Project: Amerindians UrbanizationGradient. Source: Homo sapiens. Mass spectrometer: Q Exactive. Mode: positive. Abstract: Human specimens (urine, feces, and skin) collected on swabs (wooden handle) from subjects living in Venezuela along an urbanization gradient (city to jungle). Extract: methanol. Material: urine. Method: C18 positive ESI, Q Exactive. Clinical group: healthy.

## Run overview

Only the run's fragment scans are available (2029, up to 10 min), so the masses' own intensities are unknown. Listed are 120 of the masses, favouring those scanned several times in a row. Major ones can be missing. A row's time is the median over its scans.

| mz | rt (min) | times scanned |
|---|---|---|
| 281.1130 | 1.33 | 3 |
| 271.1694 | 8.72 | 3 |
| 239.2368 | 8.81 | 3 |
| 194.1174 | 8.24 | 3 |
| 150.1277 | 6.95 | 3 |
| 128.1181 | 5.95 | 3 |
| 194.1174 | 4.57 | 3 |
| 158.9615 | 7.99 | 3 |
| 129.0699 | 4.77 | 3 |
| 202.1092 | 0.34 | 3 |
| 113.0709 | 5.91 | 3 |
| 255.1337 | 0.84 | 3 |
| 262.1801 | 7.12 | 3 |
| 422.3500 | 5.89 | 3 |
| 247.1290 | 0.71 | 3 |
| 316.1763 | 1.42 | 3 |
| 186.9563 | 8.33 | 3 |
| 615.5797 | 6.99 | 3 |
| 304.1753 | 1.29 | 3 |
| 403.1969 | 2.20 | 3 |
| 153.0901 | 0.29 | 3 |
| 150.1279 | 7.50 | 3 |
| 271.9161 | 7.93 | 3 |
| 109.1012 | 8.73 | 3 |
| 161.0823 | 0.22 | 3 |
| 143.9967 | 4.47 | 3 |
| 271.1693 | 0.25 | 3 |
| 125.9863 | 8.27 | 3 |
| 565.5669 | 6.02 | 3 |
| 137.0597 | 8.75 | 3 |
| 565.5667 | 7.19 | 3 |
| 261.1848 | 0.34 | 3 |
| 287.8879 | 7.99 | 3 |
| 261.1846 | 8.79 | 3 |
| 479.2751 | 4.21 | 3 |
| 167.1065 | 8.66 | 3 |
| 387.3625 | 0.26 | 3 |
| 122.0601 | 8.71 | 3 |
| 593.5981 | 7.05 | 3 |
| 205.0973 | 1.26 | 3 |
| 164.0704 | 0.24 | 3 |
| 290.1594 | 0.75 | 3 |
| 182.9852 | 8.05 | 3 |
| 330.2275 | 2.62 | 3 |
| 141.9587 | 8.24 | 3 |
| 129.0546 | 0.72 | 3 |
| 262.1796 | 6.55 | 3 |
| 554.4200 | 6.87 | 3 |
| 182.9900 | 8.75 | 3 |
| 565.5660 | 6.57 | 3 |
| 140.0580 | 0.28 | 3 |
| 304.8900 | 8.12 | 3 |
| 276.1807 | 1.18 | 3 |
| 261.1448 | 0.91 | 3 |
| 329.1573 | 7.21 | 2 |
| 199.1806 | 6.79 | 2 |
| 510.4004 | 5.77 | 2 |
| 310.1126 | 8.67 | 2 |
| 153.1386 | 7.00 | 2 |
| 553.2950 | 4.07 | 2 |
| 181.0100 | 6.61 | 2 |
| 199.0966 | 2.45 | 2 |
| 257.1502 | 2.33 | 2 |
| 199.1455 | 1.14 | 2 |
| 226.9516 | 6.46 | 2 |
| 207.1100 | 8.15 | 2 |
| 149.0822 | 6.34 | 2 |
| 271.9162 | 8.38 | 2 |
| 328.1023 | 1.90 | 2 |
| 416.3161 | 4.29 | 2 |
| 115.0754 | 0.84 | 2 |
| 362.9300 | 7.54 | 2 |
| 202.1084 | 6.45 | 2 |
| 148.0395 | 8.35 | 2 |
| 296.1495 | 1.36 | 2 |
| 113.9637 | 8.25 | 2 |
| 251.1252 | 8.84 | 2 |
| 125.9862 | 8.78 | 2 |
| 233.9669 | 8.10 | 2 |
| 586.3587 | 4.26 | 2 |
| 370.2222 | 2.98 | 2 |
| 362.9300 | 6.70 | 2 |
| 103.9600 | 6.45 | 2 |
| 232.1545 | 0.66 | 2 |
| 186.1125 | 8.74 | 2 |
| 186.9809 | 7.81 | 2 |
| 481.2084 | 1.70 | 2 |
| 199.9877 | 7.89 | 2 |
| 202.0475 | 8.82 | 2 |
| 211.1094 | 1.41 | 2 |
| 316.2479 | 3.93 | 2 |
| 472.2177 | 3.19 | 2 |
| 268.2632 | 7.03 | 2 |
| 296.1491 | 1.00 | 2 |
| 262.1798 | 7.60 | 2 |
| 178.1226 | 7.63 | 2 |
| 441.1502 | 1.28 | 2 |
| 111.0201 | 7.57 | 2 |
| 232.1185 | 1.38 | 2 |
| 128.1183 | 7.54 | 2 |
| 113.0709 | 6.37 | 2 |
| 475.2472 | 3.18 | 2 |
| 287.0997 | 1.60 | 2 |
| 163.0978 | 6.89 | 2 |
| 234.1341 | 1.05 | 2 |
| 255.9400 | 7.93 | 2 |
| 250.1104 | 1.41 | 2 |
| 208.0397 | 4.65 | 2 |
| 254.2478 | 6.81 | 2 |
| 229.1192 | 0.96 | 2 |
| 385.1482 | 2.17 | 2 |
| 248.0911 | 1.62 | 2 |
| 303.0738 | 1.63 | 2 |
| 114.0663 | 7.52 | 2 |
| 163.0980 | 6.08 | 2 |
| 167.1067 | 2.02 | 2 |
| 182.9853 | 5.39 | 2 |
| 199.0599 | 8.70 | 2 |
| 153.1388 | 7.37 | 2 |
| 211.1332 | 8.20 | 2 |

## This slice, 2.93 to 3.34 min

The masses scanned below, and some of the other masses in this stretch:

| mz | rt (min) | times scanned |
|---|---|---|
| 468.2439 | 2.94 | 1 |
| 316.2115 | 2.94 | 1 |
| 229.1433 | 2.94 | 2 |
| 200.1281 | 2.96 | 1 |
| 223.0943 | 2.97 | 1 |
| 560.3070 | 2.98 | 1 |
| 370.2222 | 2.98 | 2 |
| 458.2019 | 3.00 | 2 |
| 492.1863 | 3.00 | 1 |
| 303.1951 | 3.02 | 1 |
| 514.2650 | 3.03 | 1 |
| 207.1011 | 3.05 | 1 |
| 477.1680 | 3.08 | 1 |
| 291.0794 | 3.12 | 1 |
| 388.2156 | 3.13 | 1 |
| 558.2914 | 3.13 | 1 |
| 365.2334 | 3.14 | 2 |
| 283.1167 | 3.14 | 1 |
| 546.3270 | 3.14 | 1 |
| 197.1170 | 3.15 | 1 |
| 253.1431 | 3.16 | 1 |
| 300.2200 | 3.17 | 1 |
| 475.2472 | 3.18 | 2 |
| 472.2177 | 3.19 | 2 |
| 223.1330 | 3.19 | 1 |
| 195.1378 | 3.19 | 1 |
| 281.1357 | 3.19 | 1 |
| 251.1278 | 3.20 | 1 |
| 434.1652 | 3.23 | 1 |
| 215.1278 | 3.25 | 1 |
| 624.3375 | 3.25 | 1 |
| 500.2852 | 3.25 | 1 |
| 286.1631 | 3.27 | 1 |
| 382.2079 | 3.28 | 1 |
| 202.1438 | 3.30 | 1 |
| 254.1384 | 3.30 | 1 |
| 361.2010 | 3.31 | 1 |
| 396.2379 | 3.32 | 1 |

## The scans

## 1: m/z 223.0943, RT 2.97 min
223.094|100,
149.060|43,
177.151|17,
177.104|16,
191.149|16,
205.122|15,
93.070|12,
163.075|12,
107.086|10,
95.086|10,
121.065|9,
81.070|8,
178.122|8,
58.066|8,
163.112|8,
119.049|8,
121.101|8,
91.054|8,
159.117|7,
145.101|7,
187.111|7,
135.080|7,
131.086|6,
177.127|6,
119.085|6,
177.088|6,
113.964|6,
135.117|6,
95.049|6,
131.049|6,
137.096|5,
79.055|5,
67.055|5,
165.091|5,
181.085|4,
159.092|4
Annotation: The ion is C10H16NaO4+. Another ion of the same compound would help confirm this. Estimated probability 0.97.
Peak formulas, by exact mass: 223.094 C10H16NaO4+ precursor; 177.088 C9H14NaO2+; 165.091 C10H13O2+; 163.075 C10H11O2+; 149.060 C9H9O2+; 137.096 C9H13O+; 135.080 C9H11O+; 131.086 C10H11+; 131.049 C9H7O+; 121.101 C9H13+; 121.065 C8H9O+; 119.085 C9H11+; 119.049 C8H7O+; 107.086 C8H11+; 95.086 C7H11+; 95.049 C6H7O+; 93.070 C7H9+; 91.054 C7H7+; 81.070 C6H9+; 79.055 C6H7+; 67.055 C5H7+

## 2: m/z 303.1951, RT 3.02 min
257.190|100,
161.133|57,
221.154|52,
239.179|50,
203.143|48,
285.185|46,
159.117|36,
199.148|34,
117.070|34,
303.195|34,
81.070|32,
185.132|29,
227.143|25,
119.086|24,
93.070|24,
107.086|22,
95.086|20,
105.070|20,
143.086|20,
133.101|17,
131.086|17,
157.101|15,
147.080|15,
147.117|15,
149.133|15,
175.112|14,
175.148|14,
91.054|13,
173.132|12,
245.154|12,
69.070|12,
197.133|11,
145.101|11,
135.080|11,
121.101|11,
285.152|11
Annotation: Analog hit: Damsin | C=C1C(=O)OC2C1CCC(C)C1CCC(=O)C12C | [M+H]+ | delta +54.0470 | +C4H6. (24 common, 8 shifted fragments) Likely C19H26O3, observed as [M+H]+. Treat the relationship as a lead only.
Peak formulas, by exact mass: 303.195 C19H27O3+ precursor; 285.185 C19H25O2+; 257.190 C18H25O+; 245.154 C16H21O2+; 239.179 C18H23+; 227.143 C16H19O+; 203.143 C14H19O+; 199.148 C15H19+; 197.133 C15H17+; 185.132 C14H17+; 175.148 C13H19+; 175.112 C12H15O+; 173.132 C13H17+; 161.133 C12H17+; 159.117 C12H15+; 157.101 C12H13+; 149.133 C11H17+; 147.117 C11H15+; 147.080 C10H11O+; 145.101 C11H13+; 143.086 C11H11+; 135.080 C9H11O+; 133.101 C10H13+; 131.086 C10H11+; 121.101 C9H13+; 119.086 C9H11+; 117.070 C9H9+; 107.086 C8H11+; 105.070 C8H9+; 95.086 C7H11+; 93.070 C7H9+; 91.054 C7H7+; 81.070 C6H9+

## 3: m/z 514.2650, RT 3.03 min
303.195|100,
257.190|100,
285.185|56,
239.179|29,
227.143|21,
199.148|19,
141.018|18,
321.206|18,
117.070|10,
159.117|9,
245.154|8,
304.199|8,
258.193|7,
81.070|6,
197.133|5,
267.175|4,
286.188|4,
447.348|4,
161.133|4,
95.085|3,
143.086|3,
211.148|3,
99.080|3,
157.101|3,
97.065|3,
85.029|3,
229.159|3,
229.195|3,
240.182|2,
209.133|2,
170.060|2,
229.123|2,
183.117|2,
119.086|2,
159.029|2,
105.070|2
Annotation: The ion is C25H40NO10+. Another ion of the same compound would help confirm this. Estimated probability 0.90.
Peak formulas, by exact mass: 321.206 C19H29O4+; 303.195 C19H27O3+; 285.185 C19H25O2+; 267.175 C19H23O+; 257.190 C18H25O+; 245.154 C16H21O2+; 239.179 C18H23+; 227.143 C16H19O+; 199.148 C15H19+; 197.133 C15H17+; 159.117 C12H15+; 141.018 C6H5O4+; 117.070 C9H9+; 81.070 C6H9+

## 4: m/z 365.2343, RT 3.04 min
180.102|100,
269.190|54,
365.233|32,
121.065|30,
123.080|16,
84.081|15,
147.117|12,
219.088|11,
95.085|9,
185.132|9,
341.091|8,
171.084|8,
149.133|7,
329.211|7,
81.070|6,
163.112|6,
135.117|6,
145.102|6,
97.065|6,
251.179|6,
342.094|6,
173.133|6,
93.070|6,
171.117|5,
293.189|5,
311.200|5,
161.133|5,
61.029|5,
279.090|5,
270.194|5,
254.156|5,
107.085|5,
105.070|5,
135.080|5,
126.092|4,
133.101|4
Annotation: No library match. No confident formula. Low-mass fragments fit 173.133 C13H17+, 171.117 C13H15+, 163.112 C11H15O+, 161.133 C12H17+, 149.133 C11H17+, 147.117 C11H15+, 145.102 C11H13+, 135.117 C10H15+, 123.080 C8H11O+, 121.065 C8H9O+, 97.065 C6H9O+, 95.085 C7H11+, 93.070 C7H9+, 84.081 C5H10N+, 81.070 C6H9+, 61.029 C2H5O2+.

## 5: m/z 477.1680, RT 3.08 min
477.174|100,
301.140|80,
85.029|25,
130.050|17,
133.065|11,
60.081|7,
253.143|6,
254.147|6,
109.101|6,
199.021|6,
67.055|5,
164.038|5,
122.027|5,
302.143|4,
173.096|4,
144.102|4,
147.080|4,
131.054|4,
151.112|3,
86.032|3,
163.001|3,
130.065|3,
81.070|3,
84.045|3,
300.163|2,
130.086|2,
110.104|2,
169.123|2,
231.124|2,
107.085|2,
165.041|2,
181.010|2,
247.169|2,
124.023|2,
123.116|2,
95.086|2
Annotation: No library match. No confident formula. Low-mass fragments fit 144.102 C7H14NO2+, 130.050 C5H8NO3+, 109.101 C8H13+, 85.029 C4H5O2+, 67.055 C5H7+, 60.081 C3H10N+. Possible markers: 85.029 (the acylcarnitine marker).

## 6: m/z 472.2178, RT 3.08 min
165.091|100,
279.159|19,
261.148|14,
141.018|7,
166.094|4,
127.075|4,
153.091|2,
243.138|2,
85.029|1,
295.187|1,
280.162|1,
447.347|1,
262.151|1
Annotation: [M+NH4]+ of C22H30O10; probably alpha-CEHC glucuronide, Cc1c(C)c2c(c(C)c1OC1OC(C(=O)O)C(O)C(O)C1O)CCC(C)(CCC(=O)O)O2 or a near isomer. Estimated probability 0.86. Class: Organooxygen compounds.
Possible structures for C22H30O10 [M+NH4]+ (probability): alpha-CEHC glucuronide, Cc1c(C)c2c(c(C)c1OC1OC(C(=O)O)C(O)C(O)C1O)CCC(C)(CCC(=O)O)O2 0.36; something else 0.64
Peak formulas, by exact mass: 279.159 C16H23O4+; 261.148 C16H21O3+; 165.091 C10H13O2+; 141.018 C6H5O4+

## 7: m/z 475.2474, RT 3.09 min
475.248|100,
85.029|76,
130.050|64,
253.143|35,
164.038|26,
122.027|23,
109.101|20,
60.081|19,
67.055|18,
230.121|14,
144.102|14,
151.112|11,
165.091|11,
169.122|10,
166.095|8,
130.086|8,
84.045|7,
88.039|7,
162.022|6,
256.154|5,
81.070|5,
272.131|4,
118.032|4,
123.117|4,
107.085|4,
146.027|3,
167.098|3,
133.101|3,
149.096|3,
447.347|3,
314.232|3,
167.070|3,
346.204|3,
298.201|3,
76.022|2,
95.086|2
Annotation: C22H39N2O7S+; most likely C22H38N2O7S as [M+H]+. No structure assigned. Estimated probability 0.80.
Possible structures for C22H38N2O7S [M+H]+ (probability): CCCCCC=CC(CC(=O)OC(CC(=O)[O-])C[N+](C)(C)C)SCC(NC(C)=O)C(=O)O (in silico) 0.11; CCCCCC=CC(CC(=O)OC(CCC(=O)[O-])[N+](C)(C)C)SCC(NC(C)=O)C(=O)O (in silico) 0.05; something else 0.84
Peak formulas, by exact mass: 475.248 C22H39N2O7S+ precursor; 272.131 C13H22NO3S+; 256.154 C13H22NO4+; 253.143 C14H21O4+; 230.121 C11H20NO2S+; 169.122 C10H17O2+; 165.091 C10H13O2+; 164.038 C5H10NO3S+; 162.022 C5H8NO3S+; 151.112 C10H15O+; 146.027 C5H8NO2S+; 144.102 C7H14NO2+; 133.101 C10H13+; 130.086 C6H12NO2+; 130.050 C5H8NO3+; 123.117 C9H15+; 122.027 C3H8NO2S+; 118.032 C4H8NOS+; 109.101 C8H13+; 107.085 C8H11+; 88.039 C3H6NO2+; 85.029 C4H5O2+; 84.045 C4H6NO+; 81.070 C6H9+; 67.055 C5H7+; 60.081 C3H10N+

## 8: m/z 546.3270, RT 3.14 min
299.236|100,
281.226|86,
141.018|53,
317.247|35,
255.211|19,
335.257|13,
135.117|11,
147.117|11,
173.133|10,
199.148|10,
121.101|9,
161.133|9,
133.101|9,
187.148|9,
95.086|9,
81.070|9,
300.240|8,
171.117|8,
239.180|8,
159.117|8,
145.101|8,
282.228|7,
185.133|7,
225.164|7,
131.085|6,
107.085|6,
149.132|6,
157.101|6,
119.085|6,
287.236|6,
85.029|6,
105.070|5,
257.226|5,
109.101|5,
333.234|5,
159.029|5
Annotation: C27H48NO10+; most likely C27H44O10 as [M+NH4]+. No structure assigned. Estimated probability 0.95.
Peak formulas, by exact mass: 335.257 C21H35O3+; 317.247 C21H33O2+; 299.236 C21H31O+; 287.236 C20H31O+; 281.226 C21H29+; 257.226 C19H29+; 255.211 C19H27+; 239.180 C18H23+; 225.164 C17H21+; 199.148 C15H19+; 187.148 C14H19+; 185.133 C14H17+; 173.133 C13H17+; 171.117 C13H15+; 161.133 C12H17+; 159.117 C12H15+; 159.029 C6H7O5+; 157.101 C12H13+; 149.132 C11H17+; 147.117 C11H15+; 145.101 C11H13+; 141.018 C6H5O4+; 135.117 C10H15+; 133.101 C10H13+; 131.085 C10H11+; 121.101 C9H13+; 119.085 C9H11+; 109.101 C8H13+; 107.085 C8H11+; 105.070 C8H9+; 95.086 C7H11+; 85.029 C4H5O2+; 81.070 C6H9+

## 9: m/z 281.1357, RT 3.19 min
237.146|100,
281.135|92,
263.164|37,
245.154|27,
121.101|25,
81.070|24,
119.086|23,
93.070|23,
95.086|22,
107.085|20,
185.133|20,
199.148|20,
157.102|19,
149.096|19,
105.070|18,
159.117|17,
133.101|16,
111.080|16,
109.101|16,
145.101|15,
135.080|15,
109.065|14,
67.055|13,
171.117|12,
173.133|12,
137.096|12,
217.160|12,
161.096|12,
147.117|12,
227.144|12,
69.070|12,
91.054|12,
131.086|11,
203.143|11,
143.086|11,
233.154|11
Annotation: C13H22NaO5+; most likely C13H22O5 as [M+Na]+. No structure assigned. Estimated probability 0.91.
Peak formulas, by exact mass: 281.135 C13H22NaO5+ precursor; 237.146 C12H22NaO3+; 161.096 C11H13O+; 159.117 C12H15+; 157.102 C12H13+; 149.096 C10H13O+; 147.117 C11H15+; 145.101 C11H13+; 143.086 C11H11+; 137.096 C9H13O+; 135.080 C9H11O+; 133.101 C10H13+; 131.086 C10H11+; 121.101 C9H13+; 119.086 C9H11+; 111.080 C7H11O+; 109.101 C8H13+; 109.065 C7H9O+; 107.085 C8H11+; 105.070 C8H9+; 95.086 C7H11+; 93.070 C7H9+; 91.054 C7H7+; 81.070 C6H9+; 69.070 C5H9+; 67.055 C5H7+

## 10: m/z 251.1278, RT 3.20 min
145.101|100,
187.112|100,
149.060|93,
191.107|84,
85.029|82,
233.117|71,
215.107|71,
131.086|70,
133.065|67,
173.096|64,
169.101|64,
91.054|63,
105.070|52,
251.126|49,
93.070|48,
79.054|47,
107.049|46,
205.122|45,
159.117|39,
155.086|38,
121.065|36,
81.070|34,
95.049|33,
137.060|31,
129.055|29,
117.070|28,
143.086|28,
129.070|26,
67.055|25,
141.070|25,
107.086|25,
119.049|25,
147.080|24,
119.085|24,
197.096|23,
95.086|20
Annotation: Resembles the [M+H]+ spectrum of Burrodin (C=C1C(=O)OC2CC(C)C3C(O)CC(=O)C3(C)CC12, m/z 265.1434); the precursor differs by -CH2. 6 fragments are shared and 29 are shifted. Formula C14H18O4, [M+H]+. The link is tentative.
Peak formulas, by exact mass: 251.126 C14H19O4+ precursor; 233.117 C14H17O3+; 215.107 C14H15O2+; 205.122 C13H17O2+; 197.096 C14H13O+; 191.107 C12H15O2+; 187.112 C13H15O+; 173.096 C12H13O+; 169.101 C13H13+; 159.117 C12H15+; 155.086 C12H11+; 145.101 C11H13+; 143.086 C11H11+; 141.070 C11H9+; 131.086 C10H11+; 129.070 C10H9+; 121.065 C8H9O+; 119.085 C9H11+; 117.070 C9H9+; 107.086 C8H11+; 107.049 C7H7O+; 105.070 C8H9+; 95.086 C7H11+; 95.049 C6H7O+; 93.070 C7H9+; 91.054 C7H7+; 81.070 C6H9+; 79.054 C6H7+; 67.055 C5H7+

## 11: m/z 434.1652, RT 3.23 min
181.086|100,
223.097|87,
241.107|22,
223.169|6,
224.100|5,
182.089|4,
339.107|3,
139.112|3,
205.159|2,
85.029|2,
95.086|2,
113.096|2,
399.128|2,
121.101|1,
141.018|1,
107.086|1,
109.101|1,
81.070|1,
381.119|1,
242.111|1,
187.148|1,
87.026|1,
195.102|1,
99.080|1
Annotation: C18H28NO11+; most likely C18H24O11 as [M+NH4]+. No structure assigned. Estimated probability 0.99.
Peak formulas, by exact mass: 241.107 C12H17O5+; 223.169 C14H23O2+; 223.097 C12H15O4+; 181.086 C10H13O3+

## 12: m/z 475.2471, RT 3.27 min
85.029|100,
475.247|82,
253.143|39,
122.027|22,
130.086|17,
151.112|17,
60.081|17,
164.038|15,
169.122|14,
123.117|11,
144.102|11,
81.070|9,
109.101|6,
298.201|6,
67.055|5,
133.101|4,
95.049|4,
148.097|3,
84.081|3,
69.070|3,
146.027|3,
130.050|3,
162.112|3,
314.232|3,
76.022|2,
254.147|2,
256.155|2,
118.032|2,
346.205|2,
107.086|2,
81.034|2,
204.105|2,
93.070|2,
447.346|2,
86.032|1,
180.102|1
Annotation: C22H39N2O7S+; most likely C22H38N2O7S as [M+H]+. No structure assigned. Estimated probability 0.79.
Possible structures for C22H38N2O7S [M+H]+ (probability): CCCCCC=CC(CC(=O)OC(CC(=O)[O-])C[N+](C)(C)C)SCC(NC(C)=O)C(=O)O (in silico) 0.15; something else 0.85
Peak formulas, by exact mass: 475.247 C22H39N2O7S+ precursor; 298.201 C16H28NO4+; 253.143 C14H21O4+; 169.122 C10H17O2+; 164.038 C5H10NO3S+; 151.112 C10H15O+; 144.102 C7H14NO2+; 133.101 C10H13+; 130.086 C6H12NO2+; 123.117 C9H15+; 122.027 C3H8NO2S+; 109.101 C8H13+; 85.029 C4H5O2+; 81.070 C6H9+; 67.055 C5H7+; 60.081 C3H10N+

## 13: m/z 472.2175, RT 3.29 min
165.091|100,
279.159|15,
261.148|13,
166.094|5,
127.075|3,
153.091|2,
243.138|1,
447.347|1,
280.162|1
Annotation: [M+NH4]+ of C22H30O10; probably alpha-CEHC glucuronide, Cc1c(C)c2c(c(C)c1OC1OC(C(=O)O)C(O)C(O)C1O)CCC(C)(CCC(=O)O)O2 or a near isomer. Estimated probability 0.86. Class: Organooxygen compounds.
Possible structures for C22H30O10 [M+NH4]+ (probability): alpha-CEHC glucuronide, Cc1c(C)c2c(c(C)c1OC1OC(C(=O)O)C(O)C(O)C1O)CCC(C)(CCC(=O)O)O2 0.36; something else 0.64
Peak formulas, by exact mass: 279.159 C16H23O4+; 261.148 C16H21O3+; 165.091 C10H13O2+

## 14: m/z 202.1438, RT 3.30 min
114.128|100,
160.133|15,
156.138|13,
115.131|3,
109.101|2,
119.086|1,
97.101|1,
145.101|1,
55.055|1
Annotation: [M+H]+ of C10H19NO3, probably N-Acetylaminooctanoic acid, CCCCCCC(NC(C)=O)C(=O)O. Estimated probability 0.73.
Possible structures for C10H19NO3 [M+H]+ (probability): N-Acetylaminooctanoic acid, CCCCCCC(NC(C)=O)C(=O)O 0.73; something else 0.27
Peak formulas, by exact mass: 160.133 C8H18NO2+; 156.138 C9H18NO+; 114.128 C7H16N+

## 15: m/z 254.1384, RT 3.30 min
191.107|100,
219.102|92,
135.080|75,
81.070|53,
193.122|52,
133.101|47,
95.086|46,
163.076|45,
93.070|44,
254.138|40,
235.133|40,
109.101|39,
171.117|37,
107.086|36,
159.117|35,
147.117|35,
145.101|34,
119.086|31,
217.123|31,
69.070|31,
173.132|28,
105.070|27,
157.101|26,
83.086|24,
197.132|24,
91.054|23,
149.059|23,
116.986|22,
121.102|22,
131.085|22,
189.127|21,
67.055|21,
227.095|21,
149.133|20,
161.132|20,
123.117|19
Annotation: Best ion formula, uncertain: C13H20NO4+. Estimated probability 0.50.
Peak formulas, by exact mass: 254.138 C13H20NO4+ precursor; 219.102 C13H15O3+; 193.122 C12H17O2+; 191.107 C12H15O2+; 163.076 C10H11O2+; 161.132 C12H17+; 159.117 C12H15+; 157.101 C12H13+; 149.133 C11H17+; 149.059 C9H9O2+; 147.117 C11H15+; 145.101 C11H13+; 135.080 C9H11O+; 133.101 C10H13+; 131.085 C10H11+; 123.117 C9H15+; 121.102 C9H13+; 119.086 C9H11+; 109.101 C8H13+; 107.086 C8H11+; 105.070 C8H9+; 95.086 C7H11+; 93.070 C7H9+; 91.054 C7H7+; 83.086 C6H11+; 81.070 C6H9+; 69.070 C5H9+; 67.055 C5H7+

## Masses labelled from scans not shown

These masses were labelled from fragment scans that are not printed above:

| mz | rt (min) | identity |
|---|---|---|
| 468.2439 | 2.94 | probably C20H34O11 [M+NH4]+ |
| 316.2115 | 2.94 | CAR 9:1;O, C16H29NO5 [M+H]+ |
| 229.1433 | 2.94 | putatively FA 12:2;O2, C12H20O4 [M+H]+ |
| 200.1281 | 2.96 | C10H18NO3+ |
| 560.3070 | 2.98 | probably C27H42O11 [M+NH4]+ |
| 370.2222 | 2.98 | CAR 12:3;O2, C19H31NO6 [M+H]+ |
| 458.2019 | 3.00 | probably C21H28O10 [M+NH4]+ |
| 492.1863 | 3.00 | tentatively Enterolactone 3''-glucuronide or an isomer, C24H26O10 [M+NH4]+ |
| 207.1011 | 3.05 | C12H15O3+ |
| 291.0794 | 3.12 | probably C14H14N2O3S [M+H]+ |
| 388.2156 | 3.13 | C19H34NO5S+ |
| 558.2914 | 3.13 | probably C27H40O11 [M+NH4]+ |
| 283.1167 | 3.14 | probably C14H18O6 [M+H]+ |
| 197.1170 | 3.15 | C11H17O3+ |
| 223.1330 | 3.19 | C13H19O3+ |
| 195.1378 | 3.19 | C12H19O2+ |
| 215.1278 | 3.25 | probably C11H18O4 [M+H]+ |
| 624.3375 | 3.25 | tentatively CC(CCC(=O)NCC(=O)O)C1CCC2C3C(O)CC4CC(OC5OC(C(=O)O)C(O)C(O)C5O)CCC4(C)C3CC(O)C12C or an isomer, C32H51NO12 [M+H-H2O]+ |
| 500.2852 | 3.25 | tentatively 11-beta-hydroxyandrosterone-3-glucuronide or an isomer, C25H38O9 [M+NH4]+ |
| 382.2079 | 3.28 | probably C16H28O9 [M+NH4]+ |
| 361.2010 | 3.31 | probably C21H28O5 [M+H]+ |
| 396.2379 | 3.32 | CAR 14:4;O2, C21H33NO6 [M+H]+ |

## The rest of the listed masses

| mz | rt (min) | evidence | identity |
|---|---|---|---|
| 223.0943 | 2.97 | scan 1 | probably C10H16NaO4+ |
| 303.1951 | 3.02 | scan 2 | probably C19H26O3 [M+H]+ |
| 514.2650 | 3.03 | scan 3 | probably C25H40NO10+ |
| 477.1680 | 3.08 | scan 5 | unknown |
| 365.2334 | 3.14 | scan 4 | unknown |
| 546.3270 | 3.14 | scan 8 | probably C27H44O10 [M+NH4]+ |
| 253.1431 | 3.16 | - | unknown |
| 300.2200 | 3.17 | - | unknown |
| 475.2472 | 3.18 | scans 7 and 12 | probably C22H38N2O7S [M+H]+ |
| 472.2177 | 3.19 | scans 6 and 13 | likely alpha-CEHC glucuronide or an isomer, C22H30O10 [M+NH4]+ |
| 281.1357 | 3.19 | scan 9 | probably C13H22O5 [M+Na]+ |
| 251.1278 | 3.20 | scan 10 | probably C14H18O4 [M+H]+ |
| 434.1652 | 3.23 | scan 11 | probably C18H24O11 [M+NH4]+ |
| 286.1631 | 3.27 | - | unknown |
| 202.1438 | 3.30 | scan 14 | likely N-Acetylaminooctanoic acid, C10H19NO3 [M+H]+ |
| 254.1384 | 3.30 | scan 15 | tentatively C13H20NO4+ |